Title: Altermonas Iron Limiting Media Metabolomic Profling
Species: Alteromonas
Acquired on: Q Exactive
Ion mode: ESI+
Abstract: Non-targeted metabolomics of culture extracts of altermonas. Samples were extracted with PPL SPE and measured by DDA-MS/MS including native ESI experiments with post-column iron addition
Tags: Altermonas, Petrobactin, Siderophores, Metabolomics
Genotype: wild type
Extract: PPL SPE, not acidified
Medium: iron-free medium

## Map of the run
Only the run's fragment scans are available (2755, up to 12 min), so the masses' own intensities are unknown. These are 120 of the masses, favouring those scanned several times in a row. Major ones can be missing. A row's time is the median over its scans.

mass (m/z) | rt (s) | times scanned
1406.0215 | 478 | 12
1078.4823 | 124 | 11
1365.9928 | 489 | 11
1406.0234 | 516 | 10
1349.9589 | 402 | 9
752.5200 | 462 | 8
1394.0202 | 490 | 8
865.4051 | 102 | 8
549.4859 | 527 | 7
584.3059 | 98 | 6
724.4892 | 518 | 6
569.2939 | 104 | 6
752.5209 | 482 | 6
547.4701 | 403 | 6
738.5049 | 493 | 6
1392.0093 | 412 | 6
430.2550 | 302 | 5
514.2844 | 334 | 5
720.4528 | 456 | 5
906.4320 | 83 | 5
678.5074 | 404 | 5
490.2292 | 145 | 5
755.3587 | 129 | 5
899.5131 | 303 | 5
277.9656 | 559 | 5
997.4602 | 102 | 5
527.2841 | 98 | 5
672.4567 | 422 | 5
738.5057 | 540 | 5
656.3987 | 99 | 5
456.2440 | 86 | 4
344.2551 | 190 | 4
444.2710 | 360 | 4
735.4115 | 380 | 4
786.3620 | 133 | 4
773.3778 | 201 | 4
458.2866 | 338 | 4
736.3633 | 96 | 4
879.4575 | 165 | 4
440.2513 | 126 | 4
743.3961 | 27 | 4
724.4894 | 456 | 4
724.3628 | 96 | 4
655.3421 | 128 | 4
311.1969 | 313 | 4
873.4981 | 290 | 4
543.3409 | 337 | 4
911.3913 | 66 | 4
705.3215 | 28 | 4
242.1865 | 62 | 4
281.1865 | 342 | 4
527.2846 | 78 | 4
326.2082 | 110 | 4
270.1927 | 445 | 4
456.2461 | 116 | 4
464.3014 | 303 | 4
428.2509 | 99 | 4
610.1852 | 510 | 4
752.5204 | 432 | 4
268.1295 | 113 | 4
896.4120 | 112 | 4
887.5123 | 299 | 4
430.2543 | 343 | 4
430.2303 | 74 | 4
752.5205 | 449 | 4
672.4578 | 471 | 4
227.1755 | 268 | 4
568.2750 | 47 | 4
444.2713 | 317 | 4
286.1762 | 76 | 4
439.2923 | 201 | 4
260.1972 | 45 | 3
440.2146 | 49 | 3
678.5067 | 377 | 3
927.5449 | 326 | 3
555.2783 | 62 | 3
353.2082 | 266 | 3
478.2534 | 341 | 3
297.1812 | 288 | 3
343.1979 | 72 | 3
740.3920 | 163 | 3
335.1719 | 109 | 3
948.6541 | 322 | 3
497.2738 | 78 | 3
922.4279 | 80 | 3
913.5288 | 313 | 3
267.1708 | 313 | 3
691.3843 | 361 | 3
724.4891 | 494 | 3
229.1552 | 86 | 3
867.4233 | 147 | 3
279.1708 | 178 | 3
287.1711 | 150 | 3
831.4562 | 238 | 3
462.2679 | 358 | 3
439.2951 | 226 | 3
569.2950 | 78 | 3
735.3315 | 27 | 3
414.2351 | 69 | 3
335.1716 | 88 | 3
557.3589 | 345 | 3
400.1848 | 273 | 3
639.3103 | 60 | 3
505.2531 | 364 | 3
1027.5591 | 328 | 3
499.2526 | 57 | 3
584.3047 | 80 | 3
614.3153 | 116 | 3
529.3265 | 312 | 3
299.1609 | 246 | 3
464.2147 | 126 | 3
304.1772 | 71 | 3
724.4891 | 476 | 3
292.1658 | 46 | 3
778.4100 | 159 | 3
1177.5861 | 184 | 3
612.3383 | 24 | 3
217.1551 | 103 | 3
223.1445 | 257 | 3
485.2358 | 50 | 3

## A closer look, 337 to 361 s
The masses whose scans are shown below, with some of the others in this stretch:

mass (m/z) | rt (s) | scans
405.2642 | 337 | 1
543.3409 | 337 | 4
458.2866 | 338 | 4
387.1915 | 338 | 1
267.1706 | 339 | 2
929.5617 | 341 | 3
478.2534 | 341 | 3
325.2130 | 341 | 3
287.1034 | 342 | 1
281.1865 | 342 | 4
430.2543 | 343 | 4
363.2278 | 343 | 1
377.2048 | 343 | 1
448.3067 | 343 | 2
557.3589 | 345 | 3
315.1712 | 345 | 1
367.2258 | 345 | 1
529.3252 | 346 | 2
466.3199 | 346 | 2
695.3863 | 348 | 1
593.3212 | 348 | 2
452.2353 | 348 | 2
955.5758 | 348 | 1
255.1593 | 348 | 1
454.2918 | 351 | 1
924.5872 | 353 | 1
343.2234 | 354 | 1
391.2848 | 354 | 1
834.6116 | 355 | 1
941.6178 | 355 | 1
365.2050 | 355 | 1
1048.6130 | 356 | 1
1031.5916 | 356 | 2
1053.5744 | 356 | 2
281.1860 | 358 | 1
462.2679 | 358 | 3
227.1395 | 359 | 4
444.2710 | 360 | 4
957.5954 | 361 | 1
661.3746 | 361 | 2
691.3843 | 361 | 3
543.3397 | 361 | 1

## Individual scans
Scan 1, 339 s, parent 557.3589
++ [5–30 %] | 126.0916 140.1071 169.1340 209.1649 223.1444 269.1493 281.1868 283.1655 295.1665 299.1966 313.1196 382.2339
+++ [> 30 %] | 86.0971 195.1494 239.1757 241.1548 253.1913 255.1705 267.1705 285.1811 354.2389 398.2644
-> By mass alone: 169.1340 C9H17N2O+, 140.1071 C8H14NO+, 126.0916 C7H12NO+, 86.0971 C5H12N+. Commonly read as 86.0971 (leucine or isoleucine immonium), though other structures fit.

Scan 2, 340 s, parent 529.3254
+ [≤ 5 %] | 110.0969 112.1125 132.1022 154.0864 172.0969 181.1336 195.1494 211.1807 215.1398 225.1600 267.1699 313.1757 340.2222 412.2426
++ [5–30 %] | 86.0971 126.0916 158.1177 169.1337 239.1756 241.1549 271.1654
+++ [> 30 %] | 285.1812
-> Tentative composition C28H46N2NaO6+. This ion alone may not settle the call.
Peaks:
285.1812 = C14H25N2O4+
271.1654 = C13H23N2O4+
241.1549 = C12H21N2O3+
239.1756 = C13H23N2O2+
225.1600 = C12H21N2O2+
211.1807 = C12H23N2O+
169.1337 = C9H17N2O+
158.1177 = C8H16NO2+
126.0916 = C7H12NO+
86.0971 = C5H12N+

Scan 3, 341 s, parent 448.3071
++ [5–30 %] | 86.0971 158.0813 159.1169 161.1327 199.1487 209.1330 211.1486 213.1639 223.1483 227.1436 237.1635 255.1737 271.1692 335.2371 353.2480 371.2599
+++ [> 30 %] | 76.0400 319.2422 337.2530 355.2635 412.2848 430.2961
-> The ion is C26H42NO5+. Class: Steroids and steroid derivatives.
Peaks:
430.2961 = C26H40NO4+
412.2848 = C26H38NO3+
371.2599 = C24H35O3+
355.2635 = C24H35O2+
353.2480 = C24H33O2+
337.2530 = C24H33O+
335.2371 = C24H31O+
319.2422 = C24H31+
271.1692 = C18H23O2+
237.1635 = C18H21+
227.1436 = C16H19O+
223.1483 = C17H19+
213.1639 = C16H21+
211.1486 = C16H19+
209.1330 = C16H17+
199.1487 = C15H19+
161.1327 = C12H17+
159.1169 = C12H15+
158.0813 = C7H12NO3+
86.0971 = C5H12N+
76.0400 = C2H6NO2+

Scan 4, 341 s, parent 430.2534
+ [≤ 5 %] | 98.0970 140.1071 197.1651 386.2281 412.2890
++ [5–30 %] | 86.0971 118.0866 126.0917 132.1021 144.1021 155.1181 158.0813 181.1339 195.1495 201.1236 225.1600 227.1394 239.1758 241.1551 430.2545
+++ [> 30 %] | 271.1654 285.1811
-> C20H36N3O7+; most likely C20H35N3O7 as [M+H]+. No structure assigned. Class: Carboxylic acids and derivatives.
Peaks:
430.2545 = precursor
285.1811 = C14H25N2O4+
271.1654 = C13H23N2O4+
241.1551 = C12H21N2O3+
239.1758 = C13H23N2O2+
227.1394 = C11H19N2O3+
225.1600 = C12H21N2O2+
201.1236 = C9H17N2O3+
197.1651 = C11H21N2O+
195.1495 = C11H19N2O+
181.1339 = C10H17N2O+
158.0813 = C7H12NO3+
155.1181 = C8H15N2O+
144.1021 = C7H14NO2+
140.1071 = C8H14NO+
132.1021 = C6H14NO2+
126.0917 = C7H12NO+
118.0866 = C5H12NO2+
98.0970 = C6H12N+
86.0971 = C5H12N+

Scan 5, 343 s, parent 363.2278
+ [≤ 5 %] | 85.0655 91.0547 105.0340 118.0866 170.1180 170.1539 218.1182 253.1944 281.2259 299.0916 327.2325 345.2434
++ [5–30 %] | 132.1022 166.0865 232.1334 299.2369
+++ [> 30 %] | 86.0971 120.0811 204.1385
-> C20H31N2O4+; most likely C20H30N2O4 as [M+H]+. No structure assigned. Class: Carboxylic acids and derivatives.
Peaks:
232.1334 = C14H18NO2+
204.1385 = C13H18NO+
166.0865 = C9H12NO2+
132.1022 = C6H14NO2+
120.0811 = C8H10N+
118.0866 = C5H12NO2+
86.0971 = C5H12N+

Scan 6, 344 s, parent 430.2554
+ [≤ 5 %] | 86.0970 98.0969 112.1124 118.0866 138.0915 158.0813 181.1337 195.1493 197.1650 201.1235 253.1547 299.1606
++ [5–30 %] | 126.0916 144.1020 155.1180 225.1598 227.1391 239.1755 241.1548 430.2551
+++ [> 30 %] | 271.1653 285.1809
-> C20H36N3O7+; most likely C20H35N3O7 as [M+H]+. No structure assigned.
Peaks:
430.2551 = precursor
285.1809 = C14H25N2O4+
271.1653 = C13H23N2O4+
241.1548 = C12H21N2O3+
239.1755 = C13H23N2O2+
227.1391 = C11H19N2O3+
225.1598 = C12H21N2O2+
201.1235 = C9H17N2O3+
155.1180 = C8H15N2O+
144.1020 = C7H14NO2+
126.0916 = C7H12NO+
98.0969 = C6H12N+

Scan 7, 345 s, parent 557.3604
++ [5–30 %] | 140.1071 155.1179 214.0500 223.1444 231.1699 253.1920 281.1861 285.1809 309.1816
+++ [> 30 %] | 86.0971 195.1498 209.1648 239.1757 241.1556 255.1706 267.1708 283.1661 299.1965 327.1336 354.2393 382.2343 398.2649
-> Formula candidates: C32H49N2O6+ 0.14. By mass alone: 155.1179 C8H15N2O+, 140.1071 C8H14NO+, 86.0971 C5H12N+. Commonly read as 86.0971 (leucine or isoleucine immonium), though other structures fit.

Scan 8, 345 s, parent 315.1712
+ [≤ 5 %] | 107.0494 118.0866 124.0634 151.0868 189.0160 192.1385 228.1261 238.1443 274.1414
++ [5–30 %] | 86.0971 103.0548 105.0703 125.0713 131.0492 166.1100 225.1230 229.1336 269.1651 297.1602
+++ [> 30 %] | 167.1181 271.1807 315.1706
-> C18H23N2O3+; most likely C18H22N2O3 as [M+H]+. No structure assigned.
Peaks:
315.1706 = precursor
297.1602 = C18H21N2O2+
271.1807 = C17H23N2O+
269.1651 = C17H21N2O+
238.1443 = C13H20NO3+
229.1336 = C14H17N2O+
225.1230 = C11H17N2O3+
192.1385 = C12H18NO+
167.1181 = C9H15N2O+
151.0868 = C8H11N2O+
131.0492 = C9H7O+
125.0713 = C6H9N2O+
118.0866 = C5H12NO2+
105.0703 = C8H9+
103.0548 = C8H7+
86.0971 = C5H12N+

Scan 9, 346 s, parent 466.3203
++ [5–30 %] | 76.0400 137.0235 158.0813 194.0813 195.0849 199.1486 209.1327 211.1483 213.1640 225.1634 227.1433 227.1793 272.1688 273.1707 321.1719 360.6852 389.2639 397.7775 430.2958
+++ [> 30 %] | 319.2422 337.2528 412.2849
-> By mass alone: 158.0813 C7H12NO3+, 76.0400 C2H6NO2+.

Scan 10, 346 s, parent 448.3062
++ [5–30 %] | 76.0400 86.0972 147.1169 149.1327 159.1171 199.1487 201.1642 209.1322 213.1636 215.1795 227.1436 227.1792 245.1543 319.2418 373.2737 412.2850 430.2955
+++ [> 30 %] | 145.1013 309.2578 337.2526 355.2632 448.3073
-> The ion is C26H42NO5+. Class: Steroids and steroid derivatives.
Peaks:
448.3073 = precursor
430.2955 = C26H40NO4+
412.2850 = C26H38NO3+
373.2737 = C24H37O3+
355.2632 = C24H35O2+
337.2526 = C24H33O+
319.2418 = C24H31+
309.2578 = C23H33+
245.1543 = C16H21O2+
227.1792 = C17H23+
227.1436 = C16H19O+
215.1795 = C16H23+
213.1636 = C16H21+
209.1322 = C16H17+
201.1642 = C15H21+
199.1487 = C15H19+
159.1171 = C12H15+
149.1327 = C11H17+
147.1169 = C11H15+
145.1013 = C11H13+
86.0972 = C5H12N+
76.0400 = C2H6NO2+

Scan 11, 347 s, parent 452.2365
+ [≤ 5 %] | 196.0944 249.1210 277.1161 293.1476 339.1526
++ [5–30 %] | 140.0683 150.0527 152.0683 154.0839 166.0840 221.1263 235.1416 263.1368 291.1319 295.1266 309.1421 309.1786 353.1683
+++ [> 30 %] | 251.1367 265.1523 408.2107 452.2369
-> C20H35N3NaO7+; most likely C20H35N3O7 as [M+Na]+. No structure assigned. Class: Carboxylic acids and derivatives. This ion alone may not settle the call.
Peaks:
452.2369 = precursor
408.2107 = C18H31N3NaO6+
353.1683 = C15H26N2NaO6+
339.1526 = C14H24N2NaO6+
309.1786 = C14H26N2NaO4+
309.1421 = C13H22N2NaO5+
295.1266 = C12H20N2NaO5+
293.1476 = C13H22N2NaO4+
291.1319 = C13H20N2NaO4+
277.1161 = C12H18N2NaO4+
265.1523 = C12H22N2NaO3+
263.1368 = C12H20N2NaO3+
251.1367 = C11H20N2NaO3+
249.1210 = C11H18N2NaO3+
235.1416 = C11H20N2NaO2+
221.1263 = C10H18N2NaO2+
196.0944 = C8H15NNaO3+
166.0840 = C7H13NNaO2+
154.0839 = C6H13NNaO2+
152.0683 = C6H11NNaO2+
150.0527 = C6H9NNaO2+
140.0683 = C5H11NNaO2+

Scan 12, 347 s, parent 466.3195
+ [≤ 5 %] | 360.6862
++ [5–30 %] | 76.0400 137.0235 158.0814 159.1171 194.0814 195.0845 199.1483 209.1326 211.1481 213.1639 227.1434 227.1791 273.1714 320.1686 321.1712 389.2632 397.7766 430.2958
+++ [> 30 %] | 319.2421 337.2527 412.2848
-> By mass alone: 159.1171 C12H15+, 158.0814 C7H12NO3+, 76.0400 C2H6NO2+.

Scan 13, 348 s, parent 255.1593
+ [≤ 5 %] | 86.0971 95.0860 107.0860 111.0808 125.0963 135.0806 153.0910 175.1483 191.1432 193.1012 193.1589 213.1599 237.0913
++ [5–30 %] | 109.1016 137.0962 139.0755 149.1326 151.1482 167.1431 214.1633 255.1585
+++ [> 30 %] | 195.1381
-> The ion is C14H23O4+.
Peaks:
255.1585 = precursor
195.1381 = C12H19O2+
167.1431 = C11H19O+
151.1482 = C11H19+
149.1326 = C11H17+
139.0755 = C8H11O2+
137.0962 = C9H13O+
125.0963 = C8H13O+
109.1016 = C8H13+

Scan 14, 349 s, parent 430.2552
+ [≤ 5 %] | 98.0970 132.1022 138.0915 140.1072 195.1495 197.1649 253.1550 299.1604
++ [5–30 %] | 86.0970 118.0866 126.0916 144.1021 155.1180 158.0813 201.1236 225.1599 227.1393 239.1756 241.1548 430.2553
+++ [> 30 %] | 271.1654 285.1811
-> C20H36N3O7+; most likely C20H35N3O7 as [M+H]+. No structure assigned. Class: Carboxylic acids and derivatives.
Peaks:
430.2553 = precursor
299.1604 = C14H23N2O5+
285.1811 = C14H25N2O4+
271.1654 = C13H23N2O4+
241.1548 = C12H21N2O3+
239.1756 = C13H23N2O2+
227.1393 = C11H19N2O3+
225.1599 = C12H21N2O2+
201.1236 = C9H17N2O3+
195.1495 = C11H19N2O+
158.0813 = C7H12NO3+
155.1180 = C8H15N2O+
144.1021 = C7H14NO2+
140.1072 = C8H14NO+
126.0916 = C7H12NO+
118.0866 = C5H12NO2+
98.0970 = C6H12N+
86.0970 = C5H12N+

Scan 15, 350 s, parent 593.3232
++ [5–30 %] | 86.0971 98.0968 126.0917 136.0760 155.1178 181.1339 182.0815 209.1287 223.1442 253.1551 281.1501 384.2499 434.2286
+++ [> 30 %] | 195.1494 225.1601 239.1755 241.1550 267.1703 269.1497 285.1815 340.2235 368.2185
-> By mass alone: 136.0760 C8H10NO+, 126.0917 C7H12NO+, 98.0968 C6H12N+, 86.0971 C5H12N+.

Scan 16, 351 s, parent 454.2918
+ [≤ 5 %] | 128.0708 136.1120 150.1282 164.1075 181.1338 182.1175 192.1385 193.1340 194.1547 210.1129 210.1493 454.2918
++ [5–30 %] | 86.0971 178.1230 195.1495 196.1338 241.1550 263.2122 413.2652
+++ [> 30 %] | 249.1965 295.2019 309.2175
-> C23H40N3O6+; most likely C23H39N3O6 as [M+H]+. No structure assigned. Class: Carboxylic acids and derivatives.
Peaks:
454.2918 = precursor
413.2652 = C21H37N2O6+
309.2175 = C17H29N2O3+
295.2019 = C16H27N2O3+
263.2122 = C16H27N2O+
249.1965 = C15H25N2O+
241.1550 = C12H21N2O3+
196.1338 = C11H18NO2+
195.1495 = C11H19N2O+
178.1230 = C11H16NO+
150.1282 = C10H16N+
86.0971 = C5H12N+

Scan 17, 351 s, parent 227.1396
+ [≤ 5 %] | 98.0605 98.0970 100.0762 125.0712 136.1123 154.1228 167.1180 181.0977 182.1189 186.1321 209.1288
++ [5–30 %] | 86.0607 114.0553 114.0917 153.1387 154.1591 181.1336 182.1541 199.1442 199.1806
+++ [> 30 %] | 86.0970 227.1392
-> The ion is C11H19N2O3+. Class: Carboxylic acids and derivatives.
Peaks:
227.1392 = precursor
209.1288 = C11H17N2O2+
199.1442 = C10H19N2O2+
181.1336 = C10H17N2O+
153.1387 = C9H17N2+
114.0917 = C6H12NO+
114.0553 = C5H8NO2+
86.0970 = C5H12N+
86.0607 = C4H8NO+

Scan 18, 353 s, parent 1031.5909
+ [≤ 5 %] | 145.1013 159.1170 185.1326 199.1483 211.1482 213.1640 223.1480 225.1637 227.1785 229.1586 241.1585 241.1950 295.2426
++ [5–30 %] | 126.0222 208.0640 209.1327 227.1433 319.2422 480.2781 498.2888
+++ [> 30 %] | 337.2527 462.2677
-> The ion is C52H91N2O14S2+. Class: Steroids and steroid derivatives.
Peaks:
498.2888 = C26H44NO6S+
480.2781 = C26H42NO5S+
462.2677 = C26H40NO4S+
227.1433 = C16H19O+
213.1640 = C16H21+
208.0640 = C7H14NO4S+
199.1483 = C15H19+
126.0222 = C2H8NO3S+

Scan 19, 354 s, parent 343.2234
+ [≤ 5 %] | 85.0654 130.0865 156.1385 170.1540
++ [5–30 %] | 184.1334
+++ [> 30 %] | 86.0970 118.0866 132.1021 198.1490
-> C17H31N2O5+; most likely C17H30N2O5 as [M+H]+. No structure assigned. Class: Carboxylic acids and derivatives.
Candidates for C17H30N2O5 [M+H]+, with the chance of each:
CC(C)CC(=O)C(=O)NC(CC(C)C)C(=O)NC(C(=O)O)C(C)C (in silico) (7%)
CCC(C)C(=O)C(=O)NC(CC(C)C)C(=O)NC(C(=O)O)C(C)C (in silico) (3%)
other (90%)
Peaks:
198.1490 = C11H20NO2+
184.1334 = C10H18NO2+
132.1021 = C6H14NO2+
118.0866 = C5H12NO2+
86.0970 = C5H12N+
85.0654 = C5H9O+

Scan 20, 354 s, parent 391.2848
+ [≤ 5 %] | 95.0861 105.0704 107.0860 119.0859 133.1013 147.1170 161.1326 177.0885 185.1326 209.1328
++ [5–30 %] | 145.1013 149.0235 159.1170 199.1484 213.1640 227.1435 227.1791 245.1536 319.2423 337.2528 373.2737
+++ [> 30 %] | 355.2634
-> C24H40O5, seen as [M+H-H2O]+. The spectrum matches cholic acid, CC(CCC(=O)O)C1CCC2C3C(O)CC4CC(O)CCC4(C)C3CC(O)C12C (MSI level 2). The spectrum does not separate it from 1,3,12-Trihydroxycholan-24-oic acid (CC(CCC(=O)O)C1CCC2C3CCC4CC(O)CC(O)C4(C)C3CC(O)C12C). (Lipids and lipid-like molecules > Steroids and steroid derivatives).
Peaks:
373.2737 = C24H37O3+
355.2634 = C24H35O2+
337.2528 = C24H33O+
319.2423 = C24H31+
245.1536 = C16H21O2+
227.1791 = C17H23+
213.1640 = C16H21+
209.1328 = C16H17+
199.1484 = C15H19+
185.1326 = C14H17+
161.1326 = C12H17+
159.1170 = C12H15+
149.0235 = C8H5O3+
147.1170 = C11H15+
145.1013 = C11H13+
133.1013 = C10H13+
119.0859 = C9H11+
107.0860 = C8H11+
105.0704 = C8H9+
95.0861 = C7H11+

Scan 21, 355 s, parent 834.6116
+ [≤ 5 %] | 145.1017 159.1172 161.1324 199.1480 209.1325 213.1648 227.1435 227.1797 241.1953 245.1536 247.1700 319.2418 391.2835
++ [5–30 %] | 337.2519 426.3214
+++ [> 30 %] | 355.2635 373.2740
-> Appears at about the same time as scan 20, and together they fit one molecule, C24H40O5, as [M+H-H2O]+ there and [2M+NH4]+ here. So this ion is probably C48H84NO10+.
Peaks:
426.3214 = C24H44NO5+
373.2740 = C24H37O3+
355.2635 = C24H35O2+
337.2519 = C24H33O+
319.2418 = C24H31+

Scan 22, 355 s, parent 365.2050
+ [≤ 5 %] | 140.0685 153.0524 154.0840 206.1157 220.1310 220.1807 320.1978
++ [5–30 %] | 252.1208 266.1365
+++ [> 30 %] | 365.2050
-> Comes out with scan 19, and together they fit one molecule, C17H30N2O5, as [M+H]+ there and [M+Na]+ here. So this ion is probably C17H30N2NaO5+.
Candidates for C17H30N2O5 [M+Na]+, with the chance of each:
CC(C)CC(=O)C(=O)NC(CC(C)C)C(=O)NC(C(=O)O)C(C)C (in silico) (10%)
CCC(C)C(NC(=O)C(=O)CC(C)C)C(=O)NC(C(=O)O)C(C)C (in silico) (6%)
other (84%)
Peaks:
365.2050 = precursor
266.1365 = C12H21NNaO4+
252.1208 = C11H19NNaO4+
206.1157 = C10H17NNaO2+
154.0840 = C6H13NNaO2+
153.0524 = C6H10NaO3+

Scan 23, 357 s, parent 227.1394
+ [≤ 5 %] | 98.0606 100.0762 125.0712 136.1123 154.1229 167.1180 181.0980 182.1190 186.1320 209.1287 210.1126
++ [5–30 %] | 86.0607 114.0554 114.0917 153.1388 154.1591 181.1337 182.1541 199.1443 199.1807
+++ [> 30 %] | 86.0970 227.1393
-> C11H19N2O3+; most likely C11H18N2O3 as [M+H]+. No structure assigned. Class: Carboxylic acids and derivatives.
Candidates for C11H18N2O3 [M+H]+, with the chance of each:
cyclo(L-Leu-L-4-Hyp), CC(C)CC1NC(=O)C2CC(O)CN2C1=O (15%)
CC(C)CC1NC(=O)C2C(O)CCN2C1=O (11%)
CCC(C)C1NC(=O)C2CC(O)CN2C1=O (6%)
CCC(C)C1NC(=O)C2C(O)CCN2C1=O (4%)
CC(C)CC1N=C(O)C2CCC(O)N2C1=O (3%)
other (61%)
Peaks:
227.1393 = precursor
209.1287 = C11H17N2O2+
199.1443 = C10H19N2O2+
181.1337 = C10H17N2O+
153.1388 = C9H17N2+
114.0917 = C6H12NO+
114.0554 = C5H8NO2+
86.0970 = C5H12N+
86.0607 = C4H8NO+

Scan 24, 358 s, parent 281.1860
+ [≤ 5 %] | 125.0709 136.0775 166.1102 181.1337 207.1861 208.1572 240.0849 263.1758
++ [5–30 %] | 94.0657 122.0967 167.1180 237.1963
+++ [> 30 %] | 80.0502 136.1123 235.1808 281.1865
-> The ion is C15H25N2O3+.
Peaks:
281.1865 = precursor
237.1963 = C14H25N2O+
235.1808 = C14H23N2O+
167.1180 = C9H15N2O+
136.1123 = C9H14N+
122.0967 = C8H12N+
94.0657 = C6H8N+
80.0502 = C5H6N+

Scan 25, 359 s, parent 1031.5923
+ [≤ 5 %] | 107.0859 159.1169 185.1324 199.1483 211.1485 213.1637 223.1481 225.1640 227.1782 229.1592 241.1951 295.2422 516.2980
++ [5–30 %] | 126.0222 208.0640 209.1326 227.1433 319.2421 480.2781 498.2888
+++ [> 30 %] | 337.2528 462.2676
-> The ion is C52H91N2O14S2+. Class: Steroids and steroid derivatives.
Peaks:
498.2888 = C26H44NO6S+
480.2781 = C26H42NO5S+
462.2676 = C26H40NO4S+
227.1433 = C16H19O+
208.0640 = C7H14NO4S+
126.0222 = C2H8NO3S+

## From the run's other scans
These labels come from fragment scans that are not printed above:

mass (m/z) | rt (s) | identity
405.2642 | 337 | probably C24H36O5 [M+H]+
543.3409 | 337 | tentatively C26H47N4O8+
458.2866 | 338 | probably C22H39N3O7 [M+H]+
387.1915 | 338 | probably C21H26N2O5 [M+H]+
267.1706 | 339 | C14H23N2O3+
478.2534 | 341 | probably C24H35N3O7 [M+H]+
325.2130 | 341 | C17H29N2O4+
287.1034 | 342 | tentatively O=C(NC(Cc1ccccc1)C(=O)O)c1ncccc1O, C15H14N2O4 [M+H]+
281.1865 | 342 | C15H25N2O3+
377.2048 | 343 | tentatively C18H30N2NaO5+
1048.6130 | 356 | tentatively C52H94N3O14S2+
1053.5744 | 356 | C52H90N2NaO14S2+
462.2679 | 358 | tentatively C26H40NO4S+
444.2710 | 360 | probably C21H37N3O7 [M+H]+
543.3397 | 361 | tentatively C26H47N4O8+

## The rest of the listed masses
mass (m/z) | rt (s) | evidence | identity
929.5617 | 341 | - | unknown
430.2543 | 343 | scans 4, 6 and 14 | probably C20H35N3O7 [M+H]+
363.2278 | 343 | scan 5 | probably C20H30N2O4 [M+H]+
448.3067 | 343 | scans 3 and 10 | C26H42NO5+
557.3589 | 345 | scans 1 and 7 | unknown
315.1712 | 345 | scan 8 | probably C18H22N2O3 [M+H]+
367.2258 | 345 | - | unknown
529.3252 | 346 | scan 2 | tentatively C28H46N2NaO6+
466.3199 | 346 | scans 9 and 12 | unknown
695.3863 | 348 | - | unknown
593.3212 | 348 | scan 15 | unknown
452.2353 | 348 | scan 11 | probably C20H35N3O7 [M+Na]+
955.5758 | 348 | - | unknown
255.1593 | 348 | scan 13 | C14H23O4+
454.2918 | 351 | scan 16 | probably C23H39N3O6 [M+H]+
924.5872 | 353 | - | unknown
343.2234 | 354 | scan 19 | probably C17H30N2O5 [M+H]+
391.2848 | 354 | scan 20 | putatively cholic acid or an isomer, C24H40O5 [M+H-H2O]+
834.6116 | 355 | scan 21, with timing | probably [2M+NH4]+ of the molecule that gives 391.2848 (putatively cholic acid or an isomer)
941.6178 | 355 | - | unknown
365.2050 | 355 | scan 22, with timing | probably [M+Na]+ of the molecule that gives 343.2234 (C17H30N2O5)
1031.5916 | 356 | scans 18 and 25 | C52H91N2O14S2+
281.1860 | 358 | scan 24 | C15H25N2O3+
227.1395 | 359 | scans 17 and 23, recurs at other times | probably C11H18N2O3 [M+H]+ (perhaps background, or a peak's tail)
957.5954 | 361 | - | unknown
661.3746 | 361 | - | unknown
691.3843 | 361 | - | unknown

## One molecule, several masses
- At 354 s, 2 masses probably come from one molecule, C17H30N2O5: 343.2234 [M+H]+ and 365.2050 [M+Na]+.
- At 354 s, 2 masses probably come from one molecule, putatively cholic acid or an isomer (C24H40O5): 391.2848 [M+H-H2O]+ and 834.6116 [2M+NH4]+.